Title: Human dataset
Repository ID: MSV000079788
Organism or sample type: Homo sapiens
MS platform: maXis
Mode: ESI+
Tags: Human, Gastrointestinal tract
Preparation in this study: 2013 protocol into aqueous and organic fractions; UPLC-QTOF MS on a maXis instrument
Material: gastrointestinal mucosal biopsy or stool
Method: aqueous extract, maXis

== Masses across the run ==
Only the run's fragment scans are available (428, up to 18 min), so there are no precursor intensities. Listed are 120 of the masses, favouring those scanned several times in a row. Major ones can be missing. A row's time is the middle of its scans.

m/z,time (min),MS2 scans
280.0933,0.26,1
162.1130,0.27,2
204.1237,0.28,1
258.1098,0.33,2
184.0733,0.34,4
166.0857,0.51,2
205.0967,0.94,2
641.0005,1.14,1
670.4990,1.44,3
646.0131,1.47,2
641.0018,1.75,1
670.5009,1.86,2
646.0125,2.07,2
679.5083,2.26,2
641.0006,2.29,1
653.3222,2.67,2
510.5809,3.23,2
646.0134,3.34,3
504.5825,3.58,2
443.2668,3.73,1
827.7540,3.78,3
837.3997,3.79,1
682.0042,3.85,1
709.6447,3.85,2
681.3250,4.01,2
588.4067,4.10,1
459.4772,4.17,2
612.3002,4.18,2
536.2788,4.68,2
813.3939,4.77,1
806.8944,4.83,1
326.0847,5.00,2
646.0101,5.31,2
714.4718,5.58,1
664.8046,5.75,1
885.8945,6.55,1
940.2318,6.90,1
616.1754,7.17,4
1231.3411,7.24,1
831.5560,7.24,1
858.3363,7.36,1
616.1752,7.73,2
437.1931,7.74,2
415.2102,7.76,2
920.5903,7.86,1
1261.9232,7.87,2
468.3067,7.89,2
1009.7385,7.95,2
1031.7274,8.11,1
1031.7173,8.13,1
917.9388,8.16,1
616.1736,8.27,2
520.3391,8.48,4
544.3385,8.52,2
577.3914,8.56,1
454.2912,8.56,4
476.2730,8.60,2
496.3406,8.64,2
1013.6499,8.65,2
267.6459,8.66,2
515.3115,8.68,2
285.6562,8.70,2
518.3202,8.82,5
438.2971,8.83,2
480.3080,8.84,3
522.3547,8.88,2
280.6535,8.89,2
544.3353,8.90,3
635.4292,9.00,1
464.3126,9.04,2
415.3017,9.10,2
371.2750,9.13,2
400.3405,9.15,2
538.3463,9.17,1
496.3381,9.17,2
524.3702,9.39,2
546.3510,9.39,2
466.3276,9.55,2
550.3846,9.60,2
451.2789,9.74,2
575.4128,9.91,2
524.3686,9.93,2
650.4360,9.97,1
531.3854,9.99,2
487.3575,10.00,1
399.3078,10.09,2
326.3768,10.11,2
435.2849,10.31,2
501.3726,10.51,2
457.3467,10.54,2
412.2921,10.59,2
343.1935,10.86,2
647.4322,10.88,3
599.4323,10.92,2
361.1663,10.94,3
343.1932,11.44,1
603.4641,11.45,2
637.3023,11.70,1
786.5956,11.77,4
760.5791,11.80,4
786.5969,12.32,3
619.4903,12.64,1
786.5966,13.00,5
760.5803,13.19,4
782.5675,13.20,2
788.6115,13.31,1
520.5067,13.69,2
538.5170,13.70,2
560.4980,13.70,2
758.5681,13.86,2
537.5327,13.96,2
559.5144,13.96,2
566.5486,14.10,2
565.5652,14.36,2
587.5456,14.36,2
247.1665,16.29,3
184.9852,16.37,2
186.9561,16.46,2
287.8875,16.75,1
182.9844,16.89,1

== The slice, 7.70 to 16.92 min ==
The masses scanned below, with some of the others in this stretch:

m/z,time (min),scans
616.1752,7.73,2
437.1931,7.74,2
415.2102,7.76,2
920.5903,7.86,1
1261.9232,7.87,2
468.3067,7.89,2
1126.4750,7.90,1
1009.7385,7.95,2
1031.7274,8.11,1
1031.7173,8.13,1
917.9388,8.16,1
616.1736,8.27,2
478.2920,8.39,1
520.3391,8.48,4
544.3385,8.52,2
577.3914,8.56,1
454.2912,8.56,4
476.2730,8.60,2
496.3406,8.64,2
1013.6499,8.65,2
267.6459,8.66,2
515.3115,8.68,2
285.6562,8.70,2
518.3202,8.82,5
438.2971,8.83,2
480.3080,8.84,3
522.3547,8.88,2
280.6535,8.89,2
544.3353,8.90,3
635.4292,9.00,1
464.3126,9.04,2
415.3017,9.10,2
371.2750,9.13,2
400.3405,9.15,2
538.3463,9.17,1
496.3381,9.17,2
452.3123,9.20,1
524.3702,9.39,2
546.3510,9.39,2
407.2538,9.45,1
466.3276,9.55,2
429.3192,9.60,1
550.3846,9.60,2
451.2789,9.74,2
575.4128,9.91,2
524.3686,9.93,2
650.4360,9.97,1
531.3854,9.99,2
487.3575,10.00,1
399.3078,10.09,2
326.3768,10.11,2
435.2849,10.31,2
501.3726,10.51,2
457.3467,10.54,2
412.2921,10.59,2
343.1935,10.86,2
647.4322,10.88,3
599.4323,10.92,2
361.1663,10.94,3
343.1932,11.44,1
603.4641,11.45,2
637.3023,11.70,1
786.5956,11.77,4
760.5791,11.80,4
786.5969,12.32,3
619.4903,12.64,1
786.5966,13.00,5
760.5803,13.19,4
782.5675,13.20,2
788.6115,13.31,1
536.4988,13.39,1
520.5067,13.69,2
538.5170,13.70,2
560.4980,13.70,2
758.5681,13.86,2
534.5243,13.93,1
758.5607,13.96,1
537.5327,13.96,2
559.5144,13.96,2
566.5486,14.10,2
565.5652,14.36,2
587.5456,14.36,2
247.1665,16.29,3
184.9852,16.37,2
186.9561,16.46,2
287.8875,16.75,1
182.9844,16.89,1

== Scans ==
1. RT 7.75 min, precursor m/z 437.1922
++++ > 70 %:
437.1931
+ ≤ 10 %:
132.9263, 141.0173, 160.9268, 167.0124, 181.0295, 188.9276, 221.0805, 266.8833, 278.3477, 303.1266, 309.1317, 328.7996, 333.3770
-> Tentative composition C24H30NaO6+. A better scan would help confirm this.

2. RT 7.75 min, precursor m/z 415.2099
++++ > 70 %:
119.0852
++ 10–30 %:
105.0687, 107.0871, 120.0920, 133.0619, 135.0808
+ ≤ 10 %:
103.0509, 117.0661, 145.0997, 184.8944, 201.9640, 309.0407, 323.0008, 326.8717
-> Likely formula C24H30O6 ([M+H]+, ion C24H31O6+). (p = 0.75).
Possible structures (probability):
  Dimethyldibenzylidene sorbitol, Cc1ccc(C2OC3COC(c4ccc(C)c(C)c4)OC3C(C(O)CO)O2)cc1C as [M+H]+, p=13%
  COCC(Cc1ccc(OC)c(OC)c1)C(COC)Cc1cc(OC)c2c(c1)OCO2 as [M+H-H2O]+, p=7%
  something else, p=80%
Fragment ions:
  m/z 105.0687 C8H9+
  m/z 119.0852 C9H11+
  m/z 135.0808 C9H11O+
  m/z 145.0997 C11H13+

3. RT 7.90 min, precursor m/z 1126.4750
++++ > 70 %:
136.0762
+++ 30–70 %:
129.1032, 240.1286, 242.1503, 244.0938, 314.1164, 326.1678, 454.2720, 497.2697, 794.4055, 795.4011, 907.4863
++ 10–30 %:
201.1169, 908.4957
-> Small ions: 136.0762 C8H10NO+, 129.1032 C6H13N2O+. Often a marker: 136.0762 (tyrosine immonium); isomers are possible.

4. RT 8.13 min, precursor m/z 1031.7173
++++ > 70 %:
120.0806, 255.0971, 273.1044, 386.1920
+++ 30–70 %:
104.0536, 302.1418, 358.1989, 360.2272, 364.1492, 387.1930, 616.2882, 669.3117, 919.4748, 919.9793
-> Small ions: 120.0806 C8H10N+. Often a marker: 120.0806 (phenylalanine immonium); isomers are possible.

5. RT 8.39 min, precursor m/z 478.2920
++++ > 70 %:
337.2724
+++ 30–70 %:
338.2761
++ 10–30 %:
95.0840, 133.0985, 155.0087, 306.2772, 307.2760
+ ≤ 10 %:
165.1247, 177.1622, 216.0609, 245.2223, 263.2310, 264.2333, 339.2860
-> lysophosphatidylethanolamine; LPE 18:2; C23H44NO7P; [M+H]+. The chain is known only by its carbons and double bonds.
Fragment ions:
  m/z 95.0840 C7H11+
  m/z 155.0087 C3H8O5P+
  m/z 177.1622 C13H21+
  m/z 216.0609 C5H15NO6P+
  m/z 264.2333 C17H30NO+
  m/z 306.2772 C20H36NO+ loss of C3H9O6P
  m/z 337.2724 C21H37O3+ loss of C2H8NO4P
  m/z 339.2860 C21H39O3+ loss of C2H6NO4P

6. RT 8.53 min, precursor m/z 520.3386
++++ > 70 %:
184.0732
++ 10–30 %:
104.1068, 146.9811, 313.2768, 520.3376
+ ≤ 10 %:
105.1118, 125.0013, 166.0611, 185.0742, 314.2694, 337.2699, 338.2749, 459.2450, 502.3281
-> Likely formula C26H50NO7P ([M+H]+, ion C26H51NO7P+). (p = 0.97). Likely class: Glycerophospholipids.
Fragment ions:
  m/z 104.1068 C5H14NO+
  m/z 166.0611 C5H13NO3P+
  m/z 184.0732 C5H15NO4P+
  m/z 337.2699 C21H37O3+ loss of C5H14NO4P
  m/z 502.3281 C26H49NO6P+ loss of H2O
  m/z 520.3376 C26H51NO7P+ precursor

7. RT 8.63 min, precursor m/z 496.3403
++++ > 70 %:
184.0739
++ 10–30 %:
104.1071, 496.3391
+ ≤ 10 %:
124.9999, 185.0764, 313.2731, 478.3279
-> Lipid: LPC 16:0 (C24H50NO7P, [M+H]+).
Fragment ions:
  m/z 104.1071 C5H14NO+
  m/z 124.9999 C2H6O4P+
  m/z 313.2731 C19H37O3+ loss of C5H14NO4P
  m/z 496.3391 C24H51NO7P+ precursor

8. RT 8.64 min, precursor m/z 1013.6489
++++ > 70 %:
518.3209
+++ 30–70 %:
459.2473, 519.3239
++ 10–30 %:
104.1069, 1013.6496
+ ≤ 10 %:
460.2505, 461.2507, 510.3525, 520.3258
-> Appears at about the same time as scan 7, and together they fit one molecule, C24H50NO7P, as [M+H]+ there and [2M+Na]+ here. So this ion is probably C48H100N2NaO14P2+.
Fragment ions:
  m/z 104.1069 C5H14NO+
  m/z 1013.6496 C48H100N2NaO14P2+ precursor

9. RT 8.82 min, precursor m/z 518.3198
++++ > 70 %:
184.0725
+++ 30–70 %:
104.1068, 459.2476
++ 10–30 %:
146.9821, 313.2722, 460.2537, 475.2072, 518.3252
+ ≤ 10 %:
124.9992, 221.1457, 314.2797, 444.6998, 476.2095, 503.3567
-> The ion is C24H50NNaO7P+. (p = 0.97). Likely class: Glycerophospholipids.
Fragment ions:
  m/z 104.1068 C5H14NO+
  m/z 146.9821 C2H5NaO4P+
  m/z 313.2722 C19H37O3+
  m/z 459.2476 C21H41NaO7P+ loss of C3H9N
  m/z 518.3252 C24H50NNaO7P+ precursor

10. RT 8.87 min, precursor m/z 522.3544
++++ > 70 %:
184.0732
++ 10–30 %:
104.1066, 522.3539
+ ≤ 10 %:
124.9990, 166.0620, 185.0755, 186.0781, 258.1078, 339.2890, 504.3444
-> Lipid: LPC 18:1 (C26H52NO7P, [M+H]+). The chain is known only by its carbons and double bonds.
Fragment ions:
  m/z 104.1066 C5H14NO+
  m/z 124.9990 C2H6O4P+
  m/z 184.0732 C5H15NO4P+
  m/z 339.2890 C21H39O3+ loss of C5H14NO4P
  m/z 504.3444 C26H51NO6P+ loss of H2O
  m/z 522.3539 C26H53NO7P+ precursor

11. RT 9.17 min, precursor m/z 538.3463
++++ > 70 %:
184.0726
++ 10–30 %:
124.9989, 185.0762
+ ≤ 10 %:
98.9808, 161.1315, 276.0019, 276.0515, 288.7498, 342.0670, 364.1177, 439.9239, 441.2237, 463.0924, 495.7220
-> Tentative composition C26H53NO8P+. (p = 0.66). Likely class: Glycerophospholipids.
Fragment ions:
  m/z 124.9989 C2H6O4P+
  m/z 161.1315 C12H17+
  m/z 184.0726 C5H15NO4P+

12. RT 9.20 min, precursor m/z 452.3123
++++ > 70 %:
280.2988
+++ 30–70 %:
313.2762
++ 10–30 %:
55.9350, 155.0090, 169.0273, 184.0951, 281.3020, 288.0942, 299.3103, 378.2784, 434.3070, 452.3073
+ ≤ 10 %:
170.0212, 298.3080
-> Likely formula C22H46NO6P ([M+H]+, ion C22H47NO6P+). (p = 0.91). Likely class: Glycerophospholipids. A better scan would help confirm this.
Fragment ions:
  m/z 155.0090 C3H8O5P+
  m/z 170.0212 C3H9NO5P+
  m/z 184.0951 C9H14NO3+
  m/z 280.2988 C19H38N+ loss of C3H9O6P
  m/z 298.3080 C19H40NO+ loss of C3H7O5P
  m/z 378.2784 C19H41NO4P+ loss of C3H6O2
  m/z 452.3073 C22H47NO6P+ precursor

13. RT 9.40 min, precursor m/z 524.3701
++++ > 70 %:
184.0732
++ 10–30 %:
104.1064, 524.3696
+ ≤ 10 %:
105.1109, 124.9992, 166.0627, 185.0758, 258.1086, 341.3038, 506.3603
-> Level 3: LPC 18:0 | C26H54NO7P | [M+H]+. The spectrum gives chain length, not branching or attachment site.
Fragment ions:
  m/z 104.1064 C5H14NO+
  m/z 124.9992 C2H6O4P+
  m/z 184.0732 C5H15NO4P+
  m/z 341.3038 C21H41O3+ loss of C5H14NO4P
  m/z 506.3603 C26H53NO6P+ loss of H2O
  m/z 524.3696 C26H55NO7P+ precursor

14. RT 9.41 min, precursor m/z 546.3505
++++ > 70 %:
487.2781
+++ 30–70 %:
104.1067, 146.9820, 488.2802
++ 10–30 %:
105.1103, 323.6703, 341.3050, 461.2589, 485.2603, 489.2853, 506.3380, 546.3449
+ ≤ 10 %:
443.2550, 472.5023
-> Elutes with scan 13, and together they fit one molecule, C26H54NO7P, as [M+H]+ there and [M+Na]+ here. Tentatively the lipid LPC 18:0 (C26H54NO7P, [M+Na]+). (p = 0.58).
Fragment ions:
  m/z 104.1067 C5H14NO+
  m/z 146.9820 C2H5NaO4P+
  m/z 341.3050 C21H41O3+
  m/z 461.2589 C21H43NaO7P+ loss of C5H11N
  m/z 487.2781 C23H45NaO7P+ loss of C3H9N
  m/z 546.3449 C26H54NNaO7P+ precursor

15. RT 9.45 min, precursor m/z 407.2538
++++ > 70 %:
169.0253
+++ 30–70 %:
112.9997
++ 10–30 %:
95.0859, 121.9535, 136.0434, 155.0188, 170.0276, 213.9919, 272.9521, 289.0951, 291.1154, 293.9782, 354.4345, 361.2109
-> Mass differences fit C2H6O to 361.2109. Small ions: 95.0859 C7H11+.

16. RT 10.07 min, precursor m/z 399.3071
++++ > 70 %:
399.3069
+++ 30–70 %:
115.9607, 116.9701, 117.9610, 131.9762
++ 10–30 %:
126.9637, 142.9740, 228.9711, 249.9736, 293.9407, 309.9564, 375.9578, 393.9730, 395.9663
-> Tentative composition C21H44NaO5+. Another ion of the same compound would help confirm this. Some main peaks are unassigned, so the spectrum may be mixed.

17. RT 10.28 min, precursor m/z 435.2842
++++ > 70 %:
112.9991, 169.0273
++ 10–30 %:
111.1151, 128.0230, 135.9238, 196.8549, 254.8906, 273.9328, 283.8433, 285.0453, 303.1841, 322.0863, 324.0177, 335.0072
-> The ion is C22H44O6P+. A better scan would help confirm this. Some main peaks are unassigned, so the spectrum may be mixed.

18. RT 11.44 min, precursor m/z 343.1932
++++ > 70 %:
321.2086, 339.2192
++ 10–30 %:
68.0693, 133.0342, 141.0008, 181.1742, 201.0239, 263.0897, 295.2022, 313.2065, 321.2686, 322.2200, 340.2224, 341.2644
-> Unknown.

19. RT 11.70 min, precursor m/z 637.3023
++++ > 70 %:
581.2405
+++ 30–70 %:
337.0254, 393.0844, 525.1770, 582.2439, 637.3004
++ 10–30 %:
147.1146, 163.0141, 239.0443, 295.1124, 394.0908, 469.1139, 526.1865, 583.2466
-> Tentative composition C33H51O8P2+. (p = 0.58).
Possible structures for C33H50O8P2 [M+H]+ (probability):
  CC(C)(C)c1ccc(OP2(=O)OCC3(CO2)COP(=O)(Oc2ccc(C(C)(C)C)cc2C(C)(C)C)OC3)c(C(C)(C)C)c1, p=47%
  something else, p=53%
Fragment ions:
  m/z 163.0141 C5H8O4P+
  m/z 295.1124 C22H15O+
  m/z 393.0844 C15H23O8P2+
  m/z 469.1139 C21H27O8P2+ loss of C12H24
  m/z 525.1770 C25H35O8P2+ loss of C8H16
  m/z 581.2405 C29H43O8P2+ loss of C4H8
  m/z 637.3004 C33H51O8P2+ precursor

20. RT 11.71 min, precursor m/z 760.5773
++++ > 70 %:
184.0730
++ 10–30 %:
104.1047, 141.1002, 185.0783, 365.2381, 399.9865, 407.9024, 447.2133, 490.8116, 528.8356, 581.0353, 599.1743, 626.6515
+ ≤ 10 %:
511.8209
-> Tentative composition C42H83NO8P+. A better scan would help confirm this.

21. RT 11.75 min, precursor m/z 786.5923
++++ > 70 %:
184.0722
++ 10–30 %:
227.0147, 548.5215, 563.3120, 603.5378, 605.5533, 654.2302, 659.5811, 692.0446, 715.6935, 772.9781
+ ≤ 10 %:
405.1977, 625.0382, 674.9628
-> Tentative composition C44H85NO8P+. A better scan would help confirm this. (p = 0.74).
Fragment ions:
  m/z 184.0722 C5H15NO4P+

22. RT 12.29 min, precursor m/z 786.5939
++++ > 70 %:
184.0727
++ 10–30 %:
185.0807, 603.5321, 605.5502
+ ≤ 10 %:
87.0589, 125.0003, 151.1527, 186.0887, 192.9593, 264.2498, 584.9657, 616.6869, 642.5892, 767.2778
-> Tentative composition C44H85NO8P+. (p = 0.76). Likely class: Glycerophospholipids.
Fragment ions:
  m/z 125.0003 C2H6O4P+
  m/z 184.0727 C5H15NO4P+
  m/z 185.0807 C9H13O4+
  m/z 186.0887 C5H17NO4P+
  m/z 603.5321 C39H71O4+ loss of C5H14NO4P
  m/z 605.5502 C39H73O4+ loss of C5H12NO4P
  m/z 642.5892 C39H81NO3P+ loss of C5H4O5

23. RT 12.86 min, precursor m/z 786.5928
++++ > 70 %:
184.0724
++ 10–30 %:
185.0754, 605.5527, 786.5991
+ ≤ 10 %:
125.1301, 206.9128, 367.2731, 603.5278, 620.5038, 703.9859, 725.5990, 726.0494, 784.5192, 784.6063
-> Tentative composition C44H85NO8P+. (p = 0.64).
Fragment ions:
  m/z 184.0724 C5H15NO4P+
  m/z 786.5991 C44H85NO8P+ precursor

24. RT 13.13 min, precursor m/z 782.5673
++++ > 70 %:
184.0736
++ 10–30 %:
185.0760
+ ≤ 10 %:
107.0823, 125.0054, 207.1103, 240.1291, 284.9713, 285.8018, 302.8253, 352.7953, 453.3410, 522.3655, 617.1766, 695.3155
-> The ion is C42H82NNaO8P+. (p = 0.97). Likely class: Glycerophospholipids. Another ion of the same compound would help confirm this.
Fragment ions:
  m/z 522.3655 C28H54NNaO4P+

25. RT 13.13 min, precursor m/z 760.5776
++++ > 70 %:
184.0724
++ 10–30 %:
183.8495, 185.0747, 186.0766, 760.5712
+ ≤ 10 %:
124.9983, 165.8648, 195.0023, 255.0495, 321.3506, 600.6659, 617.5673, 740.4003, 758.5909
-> Lipid PC 34:1 (C42H82NO8P, [M+H]+); chains and positions are not fixed. (p = 0.99).
Fragment ions:
  m/z 124.9983 C2H6O4P+
  m/z 184.0724 C5H15NO4P+
  m/z 321.3506 C23H45+

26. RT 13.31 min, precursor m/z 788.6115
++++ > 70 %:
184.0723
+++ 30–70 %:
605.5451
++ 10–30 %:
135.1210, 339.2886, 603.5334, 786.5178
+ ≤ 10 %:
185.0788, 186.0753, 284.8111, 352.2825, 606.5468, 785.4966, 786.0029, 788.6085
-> [M+H]+ of PC 36:1, C44H86NO8P (rule-based lipid annotation).
Fragment ions:
  m/z 184.0723 C5H15NO4P+
  m/z 185.0788 C9H13O4+
  m/z 339.2886 C21H39O3+
  m/z 352.2825 C21H38NO3+
  m/z 603.5334 C39H71O4+
  m/z 788.6085 C44H87NO8P+ precursor

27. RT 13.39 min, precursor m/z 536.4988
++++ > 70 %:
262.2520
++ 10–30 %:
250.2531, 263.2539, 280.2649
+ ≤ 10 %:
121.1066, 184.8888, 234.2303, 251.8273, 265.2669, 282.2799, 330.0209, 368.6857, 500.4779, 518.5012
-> Tentatively the lipid Cer 34:2;O2 (C34H65NO3, [M+H]+). A better scan would help confirm this. (p = 0.55).
Fragment ions:
  m/z 250.2531 C17H32N+
  m/z 262.2520 C18H32N+
  m/z 280.2649 C18H34NO+
  m/z 282.2799 C18H36NO+
  m/z 500.4779 C34H62NO+ loss of 2 H2O

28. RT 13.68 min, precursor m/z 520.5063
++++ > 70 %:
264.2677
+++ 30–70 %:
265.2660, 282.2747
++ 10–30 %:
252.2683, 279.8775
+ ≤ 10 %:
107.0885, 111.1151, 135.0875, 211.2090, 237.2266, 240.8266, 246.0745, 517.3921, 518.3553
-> Fragments are those of a ceramide. Mass fits Cer 18:1;O2/16:0, C34H67NO3, as [M+H-H2O]+.
Fragment ions:
  m/z 252.2683 C17H34N+
  m/z 264.2677 C18H34N+

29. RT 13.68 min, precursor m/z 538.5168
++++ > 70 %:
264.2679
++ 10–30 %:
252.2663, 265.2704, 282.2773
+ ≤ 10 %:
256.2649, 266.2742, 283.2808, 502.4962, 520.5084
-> Appears at about the same time as scan 28, and the two masses fit one molecule, C34H67NO3, as [M+H-H2O]+ there and [M+H]+ here. Cer 18:1;O2/16:0, C34H67NO3, [M+H]+; ceramide by its class-specific fragments.
Fragment ions:
  m/z 252.2663 C17H34N+
  m/z 264.2679 C18H34N+
  m/z 282.2773 C18H36NO+
  m/z 520.5084 C34H66NO2+ loss of H2O

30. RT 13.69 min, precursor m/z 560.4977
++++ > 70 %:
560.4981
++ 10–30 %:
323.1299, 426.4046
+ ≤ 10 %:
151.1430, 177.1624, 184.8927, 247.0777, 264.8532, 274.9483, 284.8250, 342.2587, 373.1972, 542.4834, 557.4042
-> The ion is C34H67NNaO3+. Another ion of the same compound would help confirm this.

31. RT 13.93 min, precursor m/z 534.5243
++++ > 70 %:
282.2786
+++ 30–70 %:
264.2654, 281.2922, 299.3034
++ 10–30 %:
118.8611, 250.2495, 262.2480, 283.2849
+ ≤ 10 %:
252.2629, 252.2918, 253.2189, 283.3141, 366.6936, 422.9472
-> Lipid: Cer 35:1;O2 (C35H69NO3, [M+H-H2O]+). Sum composition; the individual chains are not resolved.
Fragment ions:
  m/z 282.2786 C18H36NO+

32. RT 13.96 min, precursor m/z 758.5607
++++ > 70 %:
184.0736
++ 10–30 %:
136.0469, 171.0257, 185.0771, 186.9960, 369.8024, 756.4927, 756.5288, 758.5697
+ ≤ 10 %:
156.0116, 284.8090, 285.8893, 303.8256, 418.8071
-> Probably PC 34:2, C42H80NO8P, as [M+H]+. A better scan would help confirm this. (p = 0.89)

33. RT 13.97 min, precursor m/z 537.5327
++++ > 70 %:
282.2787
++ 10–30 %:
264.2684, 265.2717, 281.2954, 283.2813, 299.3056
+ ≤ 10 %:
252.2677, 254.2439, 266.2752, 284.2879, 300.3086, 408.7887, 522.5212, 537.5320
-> Tentative composition C34H69N2O2+. (p = 0.63).
Possible structures for C34H68N2O2 [M+H]+ (probability):
  N-[2-(hexadecanoylamino)ethyl]hexadecanamide, CCCCCCCCCCCCCCCC(=O)NCCNC(=O)CCCCCCCCCCCCCCC, p=33%
  N-(2-aminoethyl)-N-hexadecanoylhexadecanamide, CCCCCCCCCCCCCCCC(=O)N(CCN)C(=O)CCCCCCCCCCCCCCC, p=4%
  something else, p=63%
Fragment ions:
  m/z 252.2677 C17H34N+
  m/z 264.2684 C18H34N+
  m/z 281.2954 C18H37N2+
  m/z 282.2787 C18H36NO+
  m/z 299.3056 C18H39N2O+
  m/z 537.5320 C34H69N2O2+ precursor

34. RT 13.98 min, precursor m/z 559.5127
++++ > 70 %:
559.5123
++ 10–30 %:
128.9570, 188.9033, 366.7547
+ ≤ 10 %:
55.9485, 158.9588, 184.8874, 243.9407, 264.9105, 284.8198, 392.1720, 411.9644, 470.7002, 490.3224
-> The ion is C34H68N2NaO2+. Another ion of the same compound would help confirm this.

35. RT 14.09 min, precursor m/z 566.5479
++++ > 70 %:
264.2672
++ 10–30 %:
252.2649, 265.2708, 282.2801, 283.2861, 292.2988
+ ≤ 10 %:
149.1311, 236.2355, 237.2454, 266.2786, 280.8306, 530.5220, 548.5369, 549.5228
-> ceramide; Cer 18:1;O2/18:0; C36H71NO3; [M+H]+.
Fragment ions:
  m/z 149.1311 C11H17+
  m/z 236.2355 C16H30N+
  m/z 264.2672 C18H34N+
  m/z 282.2801 C18H36NO+
  m/z 292.2988 C20H38N+
  m/z 548.5369 C36H70NO2+ loss of H2O
  m/z 549.5228 C36H69O3+ loss of NH3

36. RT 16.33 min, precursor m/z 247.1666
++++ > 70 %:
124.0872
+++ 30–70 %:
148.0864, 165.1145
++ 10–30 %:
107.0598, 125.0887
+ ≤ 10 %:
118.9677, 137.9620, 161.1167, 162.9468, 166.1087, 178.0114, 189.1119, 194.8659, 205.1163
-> Tentative composition C16H23O2+. A better scan would help confirm this. (p = 0.84)

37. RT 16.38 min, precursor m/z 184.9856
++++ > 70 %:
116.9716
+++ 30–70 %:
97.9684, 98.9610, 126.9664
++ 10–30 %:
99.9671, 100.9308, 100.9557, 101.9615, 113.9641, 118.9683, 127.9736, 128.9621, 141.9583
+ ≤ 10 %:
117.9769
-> Reads as inorganic or metal-containing ion. (p = 0.80)

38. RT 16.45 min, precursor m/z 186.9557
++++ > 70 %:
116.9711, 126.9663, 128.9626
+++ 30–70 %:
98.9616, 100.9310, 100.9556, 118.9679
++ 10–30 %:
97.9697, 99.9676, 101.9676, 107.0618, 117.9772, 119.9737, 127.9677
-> Reads as inorganic or metal-containing ion. (p = 0.80)

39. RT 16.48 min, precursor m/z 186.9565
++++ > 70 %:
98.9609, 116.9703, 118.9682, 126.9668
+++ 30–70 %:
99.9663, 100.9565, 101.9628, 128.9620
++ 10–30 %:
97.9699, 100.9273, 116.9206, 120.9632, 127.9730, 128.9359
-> Reads as inorganic or metal-containing ion. (p = 0.80)

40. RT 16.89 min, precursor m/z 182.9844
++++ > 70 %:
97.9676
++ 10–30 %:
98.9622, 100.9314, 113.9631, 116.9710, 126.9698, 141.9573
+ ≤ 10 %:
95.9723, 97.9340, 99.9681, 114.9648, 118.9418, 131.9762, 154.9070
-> Reads as inorganic or metal-containing ion. (p = 0.80)

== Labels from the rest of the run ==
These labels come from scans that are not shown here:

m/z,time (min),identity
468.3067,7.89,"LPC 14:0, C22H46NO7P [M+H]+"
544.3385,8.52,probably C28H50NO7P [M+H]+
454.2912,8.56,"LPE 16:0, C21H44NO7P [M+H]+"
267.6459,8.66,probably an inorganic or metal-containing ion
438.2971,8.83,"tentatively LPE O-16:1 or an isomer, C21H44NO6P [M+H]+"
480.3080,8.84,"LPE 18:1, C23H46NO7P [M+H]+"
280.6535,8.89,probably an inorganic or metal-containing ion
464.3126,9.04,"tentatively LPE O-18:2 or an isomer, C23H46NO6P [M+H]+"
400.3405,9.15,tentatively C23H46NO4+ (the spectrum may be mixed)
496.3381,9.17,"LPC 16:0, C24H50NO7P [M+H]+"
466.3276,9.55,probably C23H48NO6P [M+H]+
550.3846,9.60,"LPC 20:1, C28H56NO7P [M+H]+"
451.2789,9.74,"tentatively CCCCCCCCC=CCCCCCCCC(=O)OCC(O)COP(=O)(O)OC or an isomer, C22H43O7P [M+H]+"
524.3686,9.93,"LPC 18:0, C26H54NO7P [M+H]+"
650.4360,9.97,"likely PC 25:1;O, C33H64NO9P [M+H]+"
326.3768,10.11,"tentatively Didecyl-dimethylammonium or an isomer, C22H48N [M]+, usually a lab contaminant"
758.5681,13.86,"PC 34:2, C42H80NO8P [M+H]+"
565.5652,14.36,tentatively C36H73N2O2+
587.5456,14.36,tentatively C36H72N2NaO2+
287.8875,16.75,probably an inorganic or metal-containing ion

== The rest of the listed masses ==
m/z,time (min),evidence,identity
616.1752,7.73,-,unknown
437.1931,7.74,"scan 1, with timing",probably [M+Na]+ of the molecule that gives 415.2102 (C24H30O6)
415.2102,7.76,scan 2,probably C24H30O6 [M+H]+
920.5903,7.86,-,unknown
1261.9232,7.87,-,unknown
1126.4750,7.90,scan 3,unknown
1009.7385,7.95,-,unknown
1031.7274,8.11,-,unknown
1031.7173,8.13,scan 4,unknown
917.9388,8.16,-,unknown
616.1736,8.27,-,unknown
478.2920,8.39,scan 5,"LPE 18:2, C23H44NO7P [M+H]+"
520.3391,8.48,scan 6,probably C26H50NO7P [M+H]+
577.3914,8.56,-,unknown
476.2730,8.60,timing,probably [M+Na]+ of the molecule that gives 454.2912 (LPE 16:0)
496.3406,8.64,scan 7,"LPC 16:0, C24H50NO7P [M+H]+"
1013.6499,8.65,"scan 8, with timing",probably [2M+Na]+ of the molecule that gives 496.3406 (LPC 16:0)
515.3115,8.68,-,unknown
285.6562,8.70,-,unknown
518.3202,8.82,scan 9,C24H50NNaO7P+
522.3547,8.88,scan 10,"LPC 18:1, C26H52NO7P [M+H]+"
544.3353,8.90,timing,probably [M+Na]+ of the molecule that gives 522.3547 (LPC 18:1)
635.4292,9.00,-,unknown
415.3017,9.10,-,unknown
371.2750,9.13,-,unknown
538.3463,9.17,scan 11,tentatively C26H53NO8P+
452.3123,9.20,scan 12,probably C22H46NO6P [M+H]+
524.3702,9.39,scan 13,"LPC 18:0, C26H54NO7P [M+H]+"
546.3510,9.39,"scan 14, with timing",probably [M+Na]+ of the molecule that gives 524.3702 (LPC 18:0)
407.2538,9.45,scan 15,unknown
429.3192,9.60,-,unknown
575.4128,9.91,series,"likely an ethoxylated polymer, in a series 44.026 Da apart in neutral mass"
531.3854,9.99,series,"likely an ethoxylated polymer, in a series 44.026 Da apart in neutral mass"
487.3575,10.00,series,"likely an ethoxylated polymer, in a series 44.026 Da apart in neutral mass"
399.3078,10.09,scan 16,"tentatively C21H44NaO5+ (the spectrum may be mixed), in a PEG-type series, so probably a contaminant"
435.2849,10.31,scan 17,probably C22H44O6P+ (the spectrum may be mixed)
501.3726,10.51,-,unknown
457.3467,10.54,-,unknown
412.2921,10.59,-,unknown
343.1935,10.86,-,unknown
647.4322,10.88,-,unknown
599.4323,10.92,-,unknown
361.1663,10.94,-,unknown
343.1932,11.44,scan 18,unknown
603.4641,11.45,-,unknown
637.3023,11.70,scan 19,tentatively C33H51O8P2+
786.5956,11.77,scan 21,tentatively C44H85NO8P+
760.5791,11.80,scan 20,tentatively C42H83NO8P+
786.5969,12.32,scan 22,tentatively C44H85NO8P+
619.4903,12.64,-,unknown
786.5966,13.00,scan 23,tentatively C44H85NO8P+
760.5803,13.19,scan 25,"PC 34:1, C42H82NO8P [M+H]+"
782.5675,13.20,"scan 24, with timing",probably [M+Na]+ of the molecule that gives 760.5803 (PC 34:1)
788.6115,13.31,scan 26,"PC 36:1, C44H86NO8P [M+H]+"
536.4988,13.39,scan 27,"tentatively Cer 34:2;O2, C34H65NO3 [M+H]+"
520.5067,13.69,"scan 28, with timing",probably [M+H-H2O]+ of the molecule that gives 538.5170 (Cer 18:1;O2/16:0)
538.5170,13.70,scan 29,"Cer 18:1;O2/16:0, C34H67NO3 [M+H]+"
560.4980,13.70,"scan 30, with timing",probably [M+Na]+ of the molecule that gives 538.5170 (Cer 18:1;O2/16:0)
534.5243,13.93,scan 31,"Cer 35:1;O2, C35H69NO3 [M+H-H2O]+"
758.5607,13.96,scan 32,"likely PC 34:2, C42H80NO8P [M+H]+"
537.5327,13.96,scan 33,tentatively C34H69N2O2+
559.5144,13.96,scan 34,probably C34H68N2NaO2+
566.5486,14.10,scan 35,"Cer 18:1;O2/18:0, C36H71NO3 [M+H]+"
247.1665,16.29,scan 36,tentatively C16H23O2+
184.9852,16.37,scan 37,probably an inorganic or metal-containing ion
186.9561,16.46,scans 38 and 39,probably an inorganic or metal-containing ion
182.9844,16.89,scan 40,probably an inorganic or metal-containing ion

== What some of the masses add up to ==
- At 7.76 min, 2 masses probably come from one molecule, C24H30O6: 415.2102 [M+H]+ and 437.1931 [M+Na]+.
- At 8.56 min, 2 masses probably come from one molecule, LPE 16:0 (C21H44NO7P): 454.2912 [M+H]+ and 476.2730 [M+Na]+.
- At 8.64 min, 2 masses probably come from one molecule, LPC 16:0 (C24H50NO7P): 496.3406 [M+H]+ and 1013.6499 [2M+Na]+.
- At 8.88 min, 2 masses probably come from one molecule, LPC 18:1 (C26H52NO7P): 522.3547 [M+H]+ and 544.3353 [M+Na]+.
- At 9.39 min, 2 masses probably come from one molecule, LPC 18:0 (C26H54NO7P): 524.3702 [M+H]+ and 546.3510 [M+Na]+.
- At 13.19 min, 2 masses probably come from one molecule, PC 34:1 (C42H82NO8P): 760.5803 [M+H]+ and 782.5675 [M+Na]+.
- At 13.70 min, 3 masses probably come from one molecule, Cer 18:1;O2/16:0 (C34H67NO3): 538.5170 [M+H]+, 560.4980 [M+Na]+ and 520.5067 [M+H-H2O]+.